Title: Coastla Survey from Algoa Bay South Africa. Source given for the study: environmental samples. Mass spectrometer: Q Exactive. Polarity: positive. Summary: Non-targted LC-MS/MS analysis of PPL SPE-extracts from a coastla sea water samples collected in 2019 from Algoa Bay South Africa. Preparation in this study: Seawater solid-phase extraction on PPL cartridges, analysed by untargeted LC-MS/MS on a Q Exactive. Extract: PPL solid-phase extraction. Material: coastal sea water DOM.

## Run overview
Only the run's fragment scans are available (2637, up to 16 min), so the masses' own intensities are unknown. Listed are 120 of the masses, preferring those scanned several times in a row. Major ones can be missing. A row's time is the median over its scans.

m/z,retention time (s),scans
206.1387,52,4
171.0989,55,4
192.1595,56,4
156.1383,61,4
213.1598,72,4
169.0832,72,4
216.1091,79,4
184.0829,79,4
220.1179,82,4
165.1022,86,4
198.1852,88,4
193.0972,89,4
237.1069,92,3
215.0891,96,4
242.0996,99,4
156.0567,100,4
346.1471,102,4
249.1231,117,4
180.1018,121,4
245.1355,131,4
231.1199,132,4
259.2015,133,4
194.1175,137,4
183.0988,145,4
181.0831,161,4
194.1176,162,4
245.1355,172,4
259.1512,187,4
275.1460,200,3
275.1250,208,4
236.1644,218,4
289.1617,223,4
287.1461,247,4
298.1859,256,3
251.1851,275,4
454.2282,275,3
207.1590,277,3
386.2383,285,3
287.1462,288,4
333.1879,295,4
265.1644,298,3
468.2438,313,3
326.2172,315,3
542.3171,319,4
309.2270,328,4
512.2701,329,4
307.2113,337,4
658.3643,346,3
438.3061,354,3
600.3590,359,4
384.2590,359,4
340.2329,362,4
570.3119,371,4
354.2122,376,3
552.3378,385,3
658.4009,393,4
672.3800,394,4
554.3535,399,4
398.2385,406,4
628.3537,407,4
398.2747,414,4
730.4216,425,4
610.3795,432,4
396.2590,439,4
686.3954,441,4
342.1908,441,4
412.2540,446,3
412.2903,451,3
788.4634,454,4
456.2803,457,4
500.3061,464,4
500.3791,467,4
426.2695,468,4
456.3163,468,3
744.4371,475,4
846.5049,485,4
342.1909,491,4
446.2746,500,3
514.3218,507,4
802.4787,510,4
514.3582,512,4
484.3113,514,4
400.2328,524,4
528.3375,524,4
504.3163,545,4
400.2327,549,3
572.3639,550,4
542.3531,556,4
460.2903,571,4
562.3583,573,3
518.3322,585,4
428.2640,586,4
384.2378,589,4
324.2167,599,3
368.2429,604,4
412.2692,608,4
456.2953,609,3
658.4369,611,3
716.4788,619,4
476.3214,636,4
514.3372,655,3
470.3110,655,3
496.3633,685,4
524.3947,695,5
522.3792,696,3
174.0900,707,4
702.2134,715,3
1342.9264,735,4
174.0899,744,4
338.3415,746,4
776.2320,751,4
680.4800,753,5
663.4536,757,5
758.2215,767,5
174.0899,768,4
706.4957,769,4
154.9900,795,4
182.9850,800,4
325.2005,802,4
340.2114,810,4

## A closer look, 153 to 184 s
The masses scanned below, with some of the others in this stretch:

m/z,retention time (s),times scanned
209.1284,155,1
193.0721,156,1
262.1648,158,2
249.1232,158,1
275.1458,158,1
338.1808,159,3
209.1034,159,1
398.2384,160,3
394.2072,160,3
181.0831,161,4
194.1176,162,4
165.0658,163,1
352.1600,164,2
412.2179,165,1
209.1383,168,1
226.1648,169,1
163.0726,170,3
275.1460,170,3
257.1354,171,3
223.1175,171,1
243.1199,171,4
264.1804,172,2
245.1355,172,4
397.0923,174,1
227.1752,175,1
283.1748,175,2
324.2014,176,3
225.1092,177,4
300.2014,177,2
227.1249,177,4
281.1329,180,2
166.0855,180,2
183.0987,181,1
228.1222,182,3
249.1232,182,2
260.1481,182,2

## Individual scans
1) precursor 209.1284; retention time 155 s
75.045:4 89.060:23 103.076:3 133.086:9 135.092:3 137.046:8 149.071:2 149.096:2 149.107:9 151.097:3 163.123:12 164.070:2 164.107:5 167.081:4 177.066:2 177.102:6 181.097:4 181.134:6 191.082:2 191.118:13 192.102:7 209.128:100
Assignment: Ion formula C11H17N2O2+; adduct and structure open.
Peak assignments:
75.045: C3H7O2+
103.076: C5H11O2+
149.071: C8H9N2O+ (loss of C3H8O)
149.096: C10H13O+ (loss of CH4N2O)
149.107: C9H13N2+ (loss of C2H4O2)
163.123: C10H15N2+ (loss of CH2O2)
164.070: C9H10NO2+ (loss of C2H7N)
164.107: C10H14NO+ (loss of CH3NO)
167.081: C8H11N2O2+ (loss of C3H6)
177.102: C10H13N2O+ (loss of CH4O)
181.097: C9H13N2O2+ (loss of C2H4)
181.134: C10H17N2O+ (loss of CO)
191.118: C11H15N2O+ (loss of H2O)
192.102: C11H14NO2+ (loss of NH3)
209.128: precursor

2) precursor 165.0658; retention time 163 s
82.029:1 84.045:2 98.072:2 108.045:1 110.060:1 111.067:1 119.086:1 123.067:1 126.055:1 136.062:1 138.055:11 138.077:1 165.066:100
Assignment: Tentative: ricinine (C8H8N2O2, [M+H]+), O(C)c1ccn(C)c(=O)c1C#N, or a close isomer.
Peak assignments:
82.029: C4H4NO+ (loss of C4H5NO)
84.045: C4H6NO+ (loss of C4H3NO)
108.045: C6H6NO+ (loss of C2H3NO)
110.060: C6H8NO+ (loss of C2HNO)
138.055: C7H8NO2+ (loss of HCN)
165.066: precursor

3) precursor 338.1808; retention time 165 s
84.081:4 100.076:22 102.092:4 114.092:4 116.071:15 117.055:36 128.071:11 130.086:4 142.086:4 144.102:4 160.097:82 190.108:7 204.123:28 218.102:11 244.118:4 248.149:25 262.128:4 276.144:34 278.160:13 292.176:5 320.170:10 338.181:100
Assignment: C14H28NO8+; most likely C14H27NO8 as [M+H]+. No structure assigned.
Peak assignments:
84.081: C5H10N+
100.076: C5H10NO+
102.092: C5H12NO+
114.092: C6H12NO+
116.071: C5H10NO2+
117.055: C5H9O3+
128.071: C6H10NO2+
130.086: C6H12NO2+
142.086: C7H12NO2+
144.102: C7H14NO2+
160.097: C7H14NO3+
190.108: C8H16NO4+
204.123: C9H18NO4+
218.102: C9H16NO5+
244.118: C11H18NO5+
248.149: C11H22NO5+ (loss of C3H6O3)
262.128: C11H20NO6+ (loss of C3H8O2)
276.144: C12H22NO6+ (loss of C2H6O2)
278.160: C12H24NO6+ (loss of C2H4O2)
292.176: C13H26NO6+ (loss of CH2O2)
320.170: C14H26NO7+ (loss of H2O)
338.181: precursor

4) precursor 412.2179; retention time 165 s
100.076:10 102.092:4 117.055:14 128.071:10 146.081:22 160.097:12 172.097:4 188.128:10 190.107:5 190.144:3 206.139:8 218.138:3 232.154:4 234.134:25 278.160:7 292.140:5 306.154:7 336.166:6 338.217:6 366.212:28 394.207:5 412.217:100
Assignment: C17H34NO10+; most likely C17H33NO10 as [M+H]+. No structure assigned.
Peak assignments:
100.076: C5H10NO+
102.092: C5H12NO+
117.055: C5H9O3+
128.071: C6H10NO2+
146.081: C6H12NO3+
160.097: C7H14NO3+
172.097: C8H14NO3+
188.128: C9H18NO3+
190.107: C8H16NO4+
190.144: C9H20NO3+
206.139: C9H20NO4+
218.138: C10H20NO4+
232.154: C11H22NO4+
234.134: C10H20NO5+
278.160: C12H24NO6+
292.140: C12H22NO7+
306.154: C13H24NO7+
336.166: C14H26NO8+ (loss of C3H8O2)
338.217: C15H32NO7+ (loss of C2H2O3)
366.212: C16H32NO8+ (loss of CH2O2)
394.207: C17H32NO9+ (loss of H2O)
412.217: precursor

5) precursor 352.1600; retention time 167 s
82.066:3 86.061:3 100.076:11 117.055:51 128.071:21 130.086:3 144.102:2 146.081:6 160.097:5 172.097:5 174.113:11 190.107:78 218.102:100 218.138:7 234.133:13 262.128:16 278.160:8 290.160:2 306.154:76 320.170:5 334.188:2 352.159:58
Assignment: Ion formula C14H26NO9+; adduct and structure open.
Peak assignments:
100.076: C5H10NO+
117.055: C5H9O3+
128.071: C6H10NO2+
146.081: C6H12NO3+
160.097: C7H14NO3+
172.097: C8H14NO3+
174.113: C8H16NO3+
190.107: C8H16NO4+
218.102: C9H16NO5+
218.138: C10H20NO4+
234.133: C10H20NO5+
262.128: C11H20NO6+ (loss of C3H6O3)
278.160: C12H24NO6+ (loss of C2H2O3)
306.154: C13H24NO7+ (loss of CH2O2)
352.159: precursor

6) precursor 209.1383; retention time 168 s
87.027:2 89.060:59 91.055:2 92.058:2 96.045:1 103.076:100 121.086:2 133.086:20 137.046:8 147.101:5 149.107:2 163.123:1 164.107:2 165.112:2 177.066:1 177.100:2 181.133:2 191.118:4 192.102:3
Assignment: Ion formula C9H21O5+; adduct and structure open.
Peak assignments:
89.060: C4H9O2+
103.076: C5H11O2+
133.086: C6H13O3+ (loss of C3H8O2)
147.101: C7H15O3+ (loss of C2H6O2)

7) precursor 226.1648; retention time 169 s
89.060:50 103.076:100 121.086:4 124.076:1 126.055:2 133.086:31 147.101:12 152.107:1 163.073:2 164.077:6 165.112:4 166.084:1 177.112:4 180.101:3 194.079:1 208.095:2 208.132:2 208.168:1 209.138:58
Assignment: Likely COCCOCCOCCOCCO (C9H20O5, [M+NH4]+).
Possible structures for C9H20O5 [M+NH4]+ (probability):
81% COCCOCCOCCOCCO
19% none of these
Peak assignments:
89.060: C4H9O2+
103.076: C5H11O2+ (*CCOCCOC)
133.086: C6H13O3+
147.101: C7H15O3+ (*CCOCCOCCOC)
209.138: C9H21O5+ (loss of NH3)

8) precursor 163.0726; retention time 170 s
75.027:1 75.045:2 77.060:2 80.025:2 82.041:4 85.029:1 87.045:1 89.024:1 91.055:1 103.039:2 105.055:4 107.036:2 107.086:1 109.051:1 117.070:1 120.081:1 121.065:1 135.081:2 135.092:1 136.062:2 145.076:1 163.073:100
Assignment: The ion at 82.041 would be the monomer if this is a proton-bound dimer. Losses from the precursor: HCN to 136.062. Low-mass fragments fit 136.062 C5H6N5+, 121.065 C8H9O+, 109.051 C4H5N4+, 107.086 C8H11+, 107.036 C4H3N4+, 105.055 C4H9O3+, 103.039 C4H7O3+, 89.024 C3H5O3+, 82.041 C3H4N3+. No formula scored well. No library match.

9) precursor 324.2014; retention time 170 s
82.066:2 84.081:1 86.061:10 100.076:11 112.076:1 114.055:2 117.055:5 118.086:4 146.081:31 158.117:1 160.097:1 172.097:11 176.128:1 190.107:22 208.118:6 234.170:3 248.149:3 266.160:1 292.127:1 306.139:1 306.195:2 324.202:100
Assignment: C14H30NO7+; most likely C14H29NO7 as [M+H]+. No structure assigned.
Peak assignments:
82.066: C5H8N+
86.061: C4H8NO+
100.076: C5H10NO+
114.055: C5H8NO2+
117.055: C5H9O3+
118.086: C5H12NO2+
146.081: C6H12NO3+
172.097: C8H14NO3+
190.107: C8H16NO4+
208.118: C8H18NO5+
234.170: C11H24NO4+ (loss of C3H6O3)
248.149: C11H22NO5+ (loss of C3H8O2)
324.202: precursor

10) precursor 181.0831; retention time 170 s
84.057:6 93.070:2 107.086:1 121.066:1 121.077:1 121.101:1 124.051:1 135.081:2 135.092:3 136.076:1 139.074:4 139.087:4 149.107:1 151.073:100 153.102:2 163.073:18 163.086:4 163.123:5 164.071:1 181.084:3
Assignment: Tentative composition C8H14NaO3+. May be an in-source fragment.
Peak assignments:
151.073: C7H12NaO2+ (loss of CH2O)
163.073: C8H12NaO2+ (loss of H2O)
181.084: precursor

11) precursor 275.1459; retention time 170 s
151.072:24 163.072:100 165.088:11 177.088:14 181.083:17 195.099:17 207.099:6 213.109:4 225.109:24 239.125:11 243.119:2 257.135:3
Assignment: Tentative composition C9H19N6O4+.
Possible structures for C9H18N6O4 [M+H]+ (probability):
9% COCN(CO)c1nc(N)nc(N(CO)COC)n1 (in silico)
7% COCN(COC)c1nc(N)nc(N(CO)CO)n1
4% COCNc1nc(NCOC)nc(N(CO)CO)n1
80% none of these
Peak assignments:
181.083: C6H9N6O+
195.099: C7H11N6O+
207.099: C8H11N6O+
225.109: C8H13N6O2+
239.125: C9H15N6O2+ (loss of 2 H2O)

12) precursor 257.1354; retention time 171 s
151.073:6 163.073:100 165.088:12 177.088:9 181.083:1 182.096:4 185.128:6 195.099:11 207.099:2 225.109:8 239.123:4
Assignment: No formula scored well. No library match.

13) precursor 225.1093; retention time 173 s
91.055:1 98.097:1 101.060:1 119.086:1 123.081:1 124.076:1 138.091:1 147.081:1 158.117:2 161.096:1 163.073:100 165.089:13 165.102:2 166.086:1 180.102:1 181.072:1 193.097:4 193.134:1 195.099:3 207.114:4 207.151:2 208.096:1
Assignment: Losses from the precursor: C2H4O2 to 165.089. No formula scored well. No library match.

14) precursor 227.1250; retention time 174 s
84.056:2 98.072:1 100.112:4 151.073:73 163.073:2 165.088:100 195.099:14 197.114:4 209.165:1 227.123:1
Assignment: Tentative composition C8H15N6O2+. Another ion of the same compound would help confirm this.
Peak assignments:
165.088: C6H9N6+ (loss of C2H6O2)
195.099: C7H11N6O+ (loss of CH4O)
227.123: precursor

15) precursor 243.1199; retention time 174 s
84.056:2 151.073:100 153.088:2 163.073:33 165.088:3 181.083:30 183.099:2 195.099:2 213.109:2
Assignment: Tentative composition C8H15N6O3+.
Peak assignments:
163.073: C6H7N6+
181.083: C6H9N6O+ (loss of C2H6O2)

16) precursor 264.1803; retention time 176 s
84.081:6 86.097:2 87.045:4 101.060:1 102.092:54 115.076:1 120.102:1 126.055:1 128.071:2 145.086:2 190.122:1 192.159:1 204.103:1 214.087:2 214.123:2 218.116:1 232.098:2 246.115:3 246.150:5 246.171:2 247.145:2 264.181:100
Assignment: Ion formula C12H26NO5+; adduct and structure open.
Peak assignments:
84.081: C5H10N+
86.097: C5H12N+
87.045: C4H7O2+
102.092: C5H12NO+
264.181: precursor

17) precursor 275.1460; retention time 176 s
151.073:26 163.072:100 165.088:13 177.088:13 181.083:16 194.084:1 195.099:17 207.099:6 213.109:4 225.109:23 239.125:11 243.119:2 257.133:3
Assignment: Tentative composition C9H19N6O4+.
Possible structures for C9H18N6O4 [M+H]+ (probability):
9% COCN(CO)c1nc(N)nc(N(CO)COC)n1 (in silico)
7% COCN(COC)c1nc(N)nc(N(CO)CO)n1
4% COCNc1nc(NCOC)nc(N(CO)CO)n1
80% none of these
Peak assignments:
163.072: C6H7N6+
177.088: C7H9N6+
181.083: C6H9N6O+
195.099: C7H11N6O+
207.099: C8H11N6O+
225.109: C8H13N6O2+
239.125: C9H15N6O2+ (loss of 2 H2O)

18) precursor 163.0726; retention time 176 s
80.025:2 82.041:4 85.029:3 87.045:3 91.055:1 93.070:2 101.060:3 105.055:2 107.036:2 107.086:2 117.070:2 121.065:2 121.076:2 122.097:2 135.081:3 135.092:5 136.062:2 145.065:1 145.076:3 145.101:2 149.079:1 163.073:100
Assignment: The ion at 82.041 would be the monomer if this is a proton-bound dimer. Losses from the precursor: HCN to 136.062. Low-mass fragments fit 136.062 C5H6N5+, 121.076 C7H9N2+, 121.065 C8H9O+, 107.086 C8H11+, 107.036 C4H3N4+, 105.055 C4H9O3+, 101.060 C5H9O2+, 93.070 C7H9+, 91.055 C7H7+, 87.045 C4H7O2+, 80.025 C3H2N3+. No formula scored well. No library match.

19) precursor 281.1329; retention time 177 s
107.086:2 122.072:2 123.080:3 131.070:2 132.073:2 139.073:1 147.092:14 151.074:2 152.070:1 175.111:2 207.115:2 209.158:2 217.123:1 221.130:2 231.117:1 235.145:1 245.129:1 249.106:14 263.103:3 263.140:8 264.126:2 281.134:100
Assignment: Ion formula C9H18N6NaO3+; adduct and structure open. Another ion of the same compound would help confirm this.

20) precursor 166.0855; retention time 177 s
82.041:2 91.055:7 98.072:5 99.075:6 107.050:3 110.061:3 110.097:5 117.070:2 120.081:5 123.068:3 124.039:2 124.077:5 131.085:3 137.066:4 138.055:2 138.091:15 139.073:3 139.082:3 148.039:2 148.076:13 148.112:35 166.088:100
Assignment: Losses from the precursor: H2O to 148.076, CO to 138.091, CH2O2 to 120.081, C2H5NO2 to 91.055. Low-mass fragments fit 138.091 C8H12NO+, 138.055 C7H8NO2+, 124.039 C6H6NO2+, 120.081 C8H10N+, 117.070 C9H9+, 110.097 C7H12N+, 107.050 C7H7O+, 98.072 C4H8N3+, 91.055 C7H7+. No formula scored well. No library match.

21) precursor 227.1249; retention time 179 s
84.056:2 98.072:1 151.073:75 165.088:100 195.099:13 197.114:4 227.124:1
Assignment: Tentative composition C8H15N6O2+. Another ion of the same compound would help confirm this.
Peak assignments:
165.088: C6H9N6+ (loss of C2H6O2)
195.099: C7H11N6O+ (loss of CH4O)
197.114: C7H13N6O+ (loss of CH2O)
227.124: precursor

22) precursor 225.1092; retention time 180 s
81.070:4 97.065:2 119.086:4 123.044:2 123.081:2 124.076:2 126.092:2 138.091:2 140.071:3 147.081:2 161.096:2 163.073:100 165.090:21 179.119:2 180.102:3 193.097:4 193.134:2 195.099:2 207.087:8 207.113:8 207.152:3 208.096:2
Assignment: No formula scored well. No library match.

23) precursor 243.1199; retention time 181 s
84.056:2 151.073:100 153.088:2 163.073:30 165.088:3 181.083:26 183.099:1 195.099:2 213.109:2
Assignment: Tentative composition C8H15N6O3+.
Peak assignments:
163.073: C6H7N6+
181.083: C6H9N6O+ (loss of C2H6O2)

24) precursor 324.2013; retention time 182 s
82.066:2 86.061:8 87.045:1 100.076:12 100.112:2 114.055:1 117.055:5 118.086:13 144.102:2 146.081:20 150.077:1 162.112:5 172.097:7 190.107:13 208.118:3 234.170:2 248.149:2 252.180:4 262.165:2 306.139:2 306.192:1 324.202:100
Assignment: Tentative composition C14H30NO7+.
Peak assignments:
82.066: C5H8N+
86.061: C4H8NO+
87.045: C4H7O2+
100.076: C5H10NO+
100.112: C6H14N+
114.055: C5H8NO2+
117.055: C5H9O3+
118.086: C5H12NO2+
144.102: C7H14NO2+
146.081: C6H12NO3+
162.112: C7H16NO3+
172.097: C8H14NO3+
190.107: C8H16NO4+
208.118: C8H18NO5+
234.170: C11H24NO4+ (loss of C3H6O3)
248.149: C11H22NO5+ (loss of C3H8O2)
252.180: C11H26NO5+ (loss of C3H4O2)
262.165: C12H24NO5+ (loss of C2H6O2)
306.192: C14H28NO6+ (loss of H2O)
324.202: precursor

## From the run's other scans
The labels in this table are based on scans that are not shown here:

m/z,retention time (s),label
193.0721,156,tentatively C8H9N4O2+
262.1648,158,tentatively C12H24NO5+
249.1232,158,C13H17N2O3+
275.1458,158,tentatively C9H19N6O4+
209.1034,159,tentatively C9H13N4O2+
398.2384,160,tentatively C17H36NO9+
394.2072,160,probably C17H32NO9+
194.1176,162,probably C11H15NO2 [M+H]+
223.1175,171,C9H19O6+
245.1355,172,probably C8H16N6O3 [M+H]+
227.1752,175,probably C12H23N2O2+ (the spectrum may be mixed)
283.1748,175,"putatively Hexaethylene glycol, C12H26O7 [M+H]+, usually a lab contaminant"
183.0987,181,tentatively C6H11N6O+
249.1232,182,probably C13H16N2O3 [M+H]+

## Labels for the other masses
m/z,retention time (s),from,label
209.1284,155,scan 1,C11H17N2O2+
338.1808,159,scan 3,probably C14H27NO8 [M+H]+
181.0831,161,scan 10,tentatively C8H14NaO3+
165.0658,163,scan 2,"tentatively ricinine or an isomer, C8H8N2O2 [M+H]+"
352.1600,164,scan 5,"C14H26NO9+, in a PEG-type series, so probably a contaminant"
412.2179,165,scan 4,probably C17H33NO10 [M+H]+
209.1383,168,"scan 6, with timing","probably [M+H]+ of the molecule that gives 226.1648 (likely COCCOCCOCCOCCO), usually a lab contaminant"
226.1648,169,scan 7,"likely COCCOCCOCCOCCO, C9H20O5 [M+NH4]+, usually a lab contaminant"
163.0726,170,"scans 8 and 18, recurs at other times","unknown (perhaps background, or a peak's tail)"
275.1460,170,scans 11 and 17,tentatively C9H19N6O4+
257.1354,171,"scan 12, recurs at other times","unknown (perhaps background, or a peak's tail)"
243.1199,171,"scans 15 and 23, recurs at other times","tentatively C8H15N6O3+ (perhaps background, or a peak's tail)"
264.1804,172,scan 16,C12H26NO5+
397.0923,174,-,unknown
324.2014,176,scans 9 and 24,probably C14H29NO7 [M+H]+
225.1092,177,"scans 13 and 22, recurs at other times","unknown (perhaps background, or a peak's tail)"
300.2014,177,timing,"probably [M+NH4]+ of the molecule that gives 283.1748 (putatively Hexaethylene glycol), usually a lab contaminant"
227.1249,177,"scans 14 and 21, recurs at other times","tentatively C8H15N6O2+ (perhaps background, or a peak's tail)"
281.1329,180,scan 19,probably C9H18N6NaO3+
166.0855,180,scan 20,unknown
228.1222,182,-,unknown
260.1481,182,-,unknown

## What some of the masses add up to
- At 169 s, 2 masses probably come from one molecule, likely COCCOCCOCCOCCO (C9H20O5), usually a lab contaminant: 226.1648 [M+NH4]+ and 209.1383 [M+H]+.
- At 175 s, 2 masses probably come from one molecule, putatively Hexaethylene glycol (C12H26O7), usually a lab contaminant: 283.1748 [M+H]+ and 300.2014 [M+NH4]+.